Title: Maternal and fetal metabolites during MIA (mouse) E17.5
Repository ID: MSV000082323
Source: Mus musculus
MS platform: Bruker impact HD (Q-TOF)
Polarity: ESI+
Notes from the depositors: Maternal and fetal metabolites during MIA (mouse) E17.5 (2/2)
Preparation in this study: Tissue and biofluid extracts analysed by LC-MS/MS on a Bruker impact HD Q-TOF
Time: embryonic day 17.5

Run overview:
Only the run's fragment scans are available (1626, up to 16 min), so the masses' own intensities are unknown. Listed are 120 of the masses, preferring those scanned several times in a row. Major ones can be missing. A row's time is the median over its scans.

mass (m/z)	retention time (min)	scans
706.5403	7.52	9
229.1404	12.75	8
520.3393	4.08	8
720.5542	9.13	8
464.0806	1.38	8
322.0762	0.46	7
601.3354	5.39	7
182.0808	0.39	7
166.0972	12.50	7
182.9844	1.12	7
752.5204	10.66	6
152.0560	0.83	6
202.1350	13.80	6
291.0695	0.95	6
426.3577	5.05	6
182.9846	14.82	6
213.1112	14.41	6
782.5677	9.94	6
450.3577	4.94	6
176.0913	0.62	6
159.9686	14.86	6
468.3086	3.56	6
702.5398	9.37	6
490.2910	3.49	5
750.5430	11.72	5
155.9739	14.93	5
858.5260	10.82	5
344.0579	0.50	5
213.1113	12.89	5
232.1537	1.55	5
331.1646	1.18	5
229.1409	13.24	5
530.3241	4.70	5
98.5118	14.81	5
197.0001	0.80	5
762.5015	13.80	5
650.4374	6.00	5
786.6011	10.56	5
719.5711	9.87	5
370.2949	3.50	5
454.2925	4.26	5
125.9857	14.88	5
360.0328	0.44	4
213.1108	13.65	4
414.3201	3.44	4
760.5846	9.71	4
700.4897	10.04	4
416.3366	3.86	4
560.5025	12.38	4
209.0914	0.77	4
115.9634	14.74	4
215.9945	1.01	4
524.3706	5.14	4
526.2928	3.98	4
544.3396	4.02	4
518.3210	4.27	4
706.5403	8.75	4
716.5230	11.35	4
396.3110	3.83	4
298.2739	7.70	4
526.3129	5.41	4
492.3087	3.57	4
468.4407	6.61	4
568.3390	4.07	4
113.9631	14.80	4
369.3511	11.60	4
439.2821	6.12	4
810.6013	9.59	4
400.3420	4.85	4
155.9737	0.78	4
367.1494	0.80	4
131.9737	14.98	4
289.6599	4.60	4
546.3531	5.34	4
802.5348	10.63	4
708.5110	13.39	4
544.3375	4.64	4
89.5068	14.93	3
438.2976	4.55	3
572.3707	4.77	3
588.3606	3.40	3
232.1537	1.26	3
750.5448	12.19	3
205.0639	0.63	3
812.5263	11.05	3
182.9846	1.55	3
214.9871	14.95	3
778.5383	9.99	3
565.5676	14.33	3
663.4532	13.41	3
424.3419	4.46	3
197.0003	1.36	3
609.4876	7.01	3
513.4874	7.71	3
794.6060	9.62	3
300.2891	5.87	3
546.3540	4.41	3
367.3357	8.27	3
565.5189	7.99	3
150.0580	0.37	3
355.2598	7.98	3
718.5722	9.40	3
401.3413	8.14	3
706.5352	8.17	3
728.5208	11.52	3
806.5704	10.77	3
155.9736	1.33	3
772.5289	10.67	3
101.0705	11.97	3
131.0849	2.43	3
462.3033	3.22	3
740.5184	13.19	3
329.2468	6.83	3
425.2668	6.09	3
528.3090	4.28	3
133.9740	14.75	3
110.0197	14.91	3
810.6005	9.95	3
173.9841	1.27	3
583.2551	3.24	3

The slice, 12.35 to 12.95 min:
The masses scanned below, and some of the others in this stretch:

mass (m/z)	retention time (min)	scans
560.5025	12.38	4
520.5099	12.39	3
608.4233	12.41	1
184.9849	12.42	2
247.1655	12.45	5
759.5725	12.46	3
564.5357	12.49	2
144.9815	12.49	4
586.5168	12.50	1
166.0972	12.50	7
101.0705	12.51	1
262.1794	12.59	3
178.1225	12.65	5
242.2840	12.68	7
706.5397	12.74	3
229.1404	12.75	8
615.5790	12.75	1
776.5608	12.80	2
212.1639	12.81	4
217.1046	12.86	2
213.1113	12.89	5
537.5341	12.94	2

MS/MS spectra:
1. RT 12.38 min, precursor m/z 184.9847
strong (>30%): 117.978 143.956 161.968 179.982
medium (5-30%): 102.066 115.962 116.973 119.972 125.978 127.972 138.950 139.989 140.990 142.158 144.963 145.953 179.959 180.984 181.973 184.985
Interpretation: Reads as inorganic or metal-containing ion.

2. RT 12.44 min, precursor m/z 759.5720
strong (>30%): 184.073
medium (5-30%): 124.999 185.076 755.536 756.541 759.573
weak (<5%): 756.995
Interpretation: Tentatively the lipid PC 34:2 (C42H80NO8P, [M+H]+). What was isolated is the M+1 isotope of that ion.

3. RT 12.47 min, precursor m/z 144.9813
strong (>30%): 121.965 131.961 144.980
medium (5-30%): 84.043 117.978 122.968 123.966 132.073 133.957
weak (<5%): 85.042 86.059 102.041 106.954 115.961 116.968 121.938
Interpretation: Reads as inorganic or metal-containing ion.

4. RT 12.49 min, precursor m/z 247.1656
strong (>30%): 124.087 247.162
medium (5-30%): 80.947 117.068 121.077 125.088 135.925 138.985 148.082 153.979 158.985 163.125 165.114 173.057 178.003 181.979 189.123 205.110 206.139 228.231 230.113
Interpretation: Tentative composition C12H19N6+. This scan alone may not settle the call.
Assigned peaks: 121.077 C7H9N2+; 124.087 C6H10N3+; 165.114 C8H13N4+ loss of C4H6N2; 206.139 C10H16N5+ loss of C2H3N

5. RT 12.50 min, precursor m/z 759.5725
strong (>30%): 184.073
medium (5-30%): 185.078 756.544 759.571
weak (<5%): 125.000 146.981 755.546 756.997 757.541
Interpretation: Tentatively the lipid PC 34:2 (C42H80NO8P, [M+H]+). What was isolated is the M+1 isotope of that ion.

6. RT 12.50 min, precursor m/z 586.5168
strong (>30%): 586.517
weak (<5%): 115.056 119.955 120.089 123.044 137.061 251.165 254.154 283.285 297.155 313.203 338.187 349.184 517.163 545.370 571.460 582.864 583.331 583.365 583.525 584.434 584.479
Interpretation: The ion is C36H69NNaO3+. This ion alone may not settle the call.

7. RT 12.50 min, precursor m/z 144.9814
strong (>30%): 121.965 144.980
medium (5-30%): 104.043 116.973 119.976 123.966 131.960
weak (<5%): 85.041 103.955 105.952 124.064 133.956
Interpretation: Reads as inorganic or metal-containing ion.

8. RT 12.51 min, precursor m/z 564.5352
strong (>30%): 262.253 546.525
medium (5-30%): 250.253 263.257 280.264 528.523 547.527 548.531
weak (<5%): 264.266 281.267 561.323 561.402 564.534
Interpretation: Tentative composition C36H70NO3+. This ion alone may not settle the call.
Assigned peaks: 250.253 C17H32N+; 262.253 C18H32N+; 280.264 C18H34NO+; 546.525 C36H68NO2+ loss of H2O; 564.534 C36H70NO3+ (precursor)

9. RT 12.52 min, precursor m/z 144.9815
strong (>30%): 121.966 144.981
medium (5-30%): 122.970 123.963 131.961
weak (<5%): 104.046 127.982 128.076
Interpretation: Reads as inorganic or metal-containing ion.

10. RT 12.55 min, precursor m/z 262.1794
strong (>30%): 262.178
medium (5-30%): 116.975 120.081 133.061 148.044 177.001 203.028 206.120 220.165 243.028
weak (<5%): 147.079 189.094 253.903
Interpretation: Tentative composition C16H24NO2+.

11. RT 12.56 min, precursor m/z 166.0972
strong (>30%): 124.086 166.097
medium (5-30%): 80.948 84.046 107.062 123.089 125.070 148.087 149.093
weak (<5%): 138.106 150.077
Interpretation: Ion C8H12N3O+, likely [M+H]+ of C8H11N3O; structure open.
Assigned peaks: 124.086 C6H10N3+ loss of C2H2O; 125.070 C6H9N2O+ loss of C2H3N; 148.087 C8H10N3+ loss of H2O; 166.097 C8H12N3O+ (precursor)
Ranked candidates for C8H11N3O [M+H]+: CC(=O)Nc1cc(C)cc(N)n1 (in silico) (0.04); CC(=O)Nc1c(N)cccc1N (in silico) (0.03); CC(=O)Nc1nc(N)ccc1C (in silico) (0.03); none of these (0.90)

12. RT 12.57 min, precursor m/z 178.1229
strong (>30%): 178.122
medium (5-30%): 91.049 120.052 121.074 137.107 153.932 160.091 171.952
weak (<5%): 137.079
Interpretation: Tentative composition C11H16NO+. This scan alone may not settle the call.

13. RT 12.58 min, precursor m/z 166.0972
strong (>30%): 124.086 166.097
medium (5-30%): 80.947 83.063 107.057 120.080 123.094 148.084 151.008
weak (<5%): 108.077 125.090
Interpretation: Ion C8H12N3O+, likely [M+H]+ of C8H11N3O; structure open. This scan alone may not settle the call.
Assigned peaks: 124.086 C6H10N3+ loss of C2H2O; 166.097 C8H12N3O+ (precursor)

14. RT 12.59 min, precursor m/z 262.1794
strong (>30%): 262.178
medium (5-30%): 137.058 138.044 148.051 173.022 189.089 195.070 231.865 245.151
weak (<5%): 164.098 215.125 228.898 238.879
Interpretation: Tentative composition C16H24NO2+. This scan alone may not settle the call.

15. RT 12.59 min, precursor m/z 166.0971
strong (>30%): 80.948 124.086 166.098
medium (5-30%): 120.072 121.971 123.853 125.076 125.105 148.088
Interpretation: The ion is C8H12N3O+. This scan alone may not settle the call.

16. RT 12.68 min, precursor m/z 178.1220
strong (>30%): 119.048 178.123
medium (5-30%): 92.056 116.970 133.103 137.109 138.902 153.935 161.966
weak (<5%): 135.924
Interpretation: Tentative composition C11H16NO+. This scan alone may not settle the call.

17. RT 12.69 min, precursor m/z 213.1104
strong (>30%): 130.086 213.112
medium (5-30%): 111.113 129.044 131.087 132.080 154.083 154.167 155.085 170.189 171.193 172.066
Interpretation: Small ions: 132.080 C9H10N+. No formula scored well. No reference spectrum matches.

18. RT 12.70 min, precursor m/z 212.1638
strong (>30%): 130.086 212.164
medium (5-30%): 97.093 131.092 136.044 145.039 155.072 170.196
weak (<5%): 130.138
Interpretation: The ion is C12H22NO2+. This scan alone may not settle the call.

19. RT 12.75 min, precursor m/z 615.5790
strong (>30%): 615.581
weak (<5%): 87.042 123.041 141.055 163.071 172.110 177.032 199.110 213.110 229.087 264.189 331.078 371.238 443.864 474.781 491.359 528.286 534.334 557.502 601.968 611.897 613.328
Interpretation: The ion is C38H76N2NaO2+. This ion alone may not settle the call.

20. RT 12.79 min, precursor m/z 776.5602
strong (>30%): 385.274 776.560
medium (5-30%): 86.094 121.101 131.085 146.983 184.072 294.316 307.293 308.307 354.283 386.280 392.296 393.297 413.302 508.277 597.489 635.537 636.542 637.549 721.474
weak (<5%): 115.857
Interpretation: The ion is C45H79NO7P+. Likely class: Glycerophospholipids.
Assigned peaks: 121.101 C9H13+; 131.085 C10H11+; 146.983 C4H4O4P+; 294.316 C20H40N+; 385.274 C25H37O3+; 392.296 C27H38NO+; 635.537 C43H71O3+; 776.560 C45H79NO7P+ (precursor)

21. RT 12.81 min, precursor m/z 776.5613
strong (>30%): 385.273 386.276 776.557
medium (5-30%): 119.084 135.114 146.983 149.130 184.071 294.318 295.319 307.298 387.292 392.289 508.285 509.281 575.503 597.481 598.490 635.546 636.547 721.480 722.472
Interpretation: Tentative composition C45H79NO7P+. This spectrum alone may not be enough to confirm it.
Assigned peaks: 146.983 C4H4O4P+; 307.298 C21H39O+; 385.273 C25H37O3+; 392.289 C20H43NO4P+; 575.503 C37H67O4+; 636.547 C39H75NO3P+; 776.557 C45H79NO7P+ (precursor)

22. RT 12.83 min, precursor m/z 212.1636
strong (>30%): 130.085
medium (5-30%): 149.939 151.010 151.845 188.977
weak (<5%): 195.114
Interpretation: Tentative composition C12H22NO2+. This scan alone may not settle the call. Much of the strong signal is not assigned to this ion.

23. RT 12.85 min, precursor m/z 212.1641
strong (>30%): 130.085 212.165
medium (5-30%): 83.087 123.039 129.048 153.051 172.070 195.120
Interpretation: Tentative composition C12H22NO2+. This scan alone may not settle the call.

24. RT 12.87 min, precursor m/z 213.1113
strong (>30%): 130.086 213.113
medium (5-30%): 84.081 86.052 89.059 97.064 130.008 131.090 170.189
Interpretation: Small ions: 89.059 C4H9O2+, 84.081 C5H10N+. No formula scored well. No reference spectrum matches.

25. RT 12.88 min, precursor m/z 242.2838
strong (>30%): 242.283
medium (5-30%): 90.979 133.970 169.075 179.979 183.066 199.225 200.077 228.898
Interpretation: Tentative composition C16H36N+.

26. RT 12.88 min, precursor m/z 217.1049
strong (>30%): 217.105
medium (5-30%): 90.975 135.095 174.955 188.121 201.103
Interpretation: Reads as inorganic or metal-containing ion. This scan alone may not settle the call.

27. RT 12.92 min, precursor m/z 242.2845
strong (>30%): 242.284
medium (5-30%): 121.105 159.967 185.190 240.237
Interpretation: The ion is C16H36N+.

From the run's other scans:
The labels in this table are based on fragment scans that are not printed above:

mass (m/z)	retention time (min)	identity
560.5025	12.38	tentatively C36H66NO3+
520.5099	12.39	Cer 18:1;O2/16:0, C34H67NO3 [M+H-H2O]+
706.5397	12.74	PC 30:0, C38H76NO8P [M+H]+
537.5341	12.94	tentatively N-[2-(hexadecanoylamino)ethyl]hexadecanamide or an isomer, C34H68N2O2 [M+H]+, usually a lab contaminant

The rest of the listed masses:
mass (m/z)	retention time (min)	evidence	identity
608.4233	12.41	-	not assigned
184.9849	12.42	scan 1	probably an inorganic or metal-containing ion
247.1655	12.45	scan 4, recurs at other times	tentatively C12H19N6+ (perhaps background, or a peak's tail)
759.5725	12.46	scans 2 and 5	perhaps an isotope peak of C42H81NO8P+
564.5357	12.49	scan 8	tentatively C36H70NO3+
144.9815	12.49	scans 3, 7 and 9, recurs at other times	probably an inorganic or metal-containing ion (perhaps background, or a peak's tail)
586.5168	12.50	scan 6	probably C36H69NNaO3+
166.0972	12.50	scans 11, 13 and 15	probably C8H11N3O [M+H]+
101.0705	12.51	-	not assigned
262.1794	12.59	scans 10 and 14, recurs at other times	tentatively C16H24NO2+ (perhaps background, or a peak's tail)
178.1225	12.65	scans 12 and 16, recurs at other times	tentatively C11H16NO+ (perhaps background, or a peak's tail)
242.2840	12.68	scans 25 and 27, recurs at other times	tentatively C16H36N+ (perhaps background, or a peak's tail)
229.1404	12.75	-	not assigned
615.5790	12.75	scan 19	probably C38H76N2NaO2+
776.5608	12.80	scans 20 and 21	C45H79NO7P+
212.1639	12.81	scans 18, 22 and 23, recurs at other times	probably C12H22NO2+ (perhaps background, or a peak's tail)
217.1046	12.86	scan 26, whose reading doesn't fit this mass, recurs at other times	not assigned (perhaps background, or a peak's tail)
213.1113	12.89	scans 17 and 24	not assigned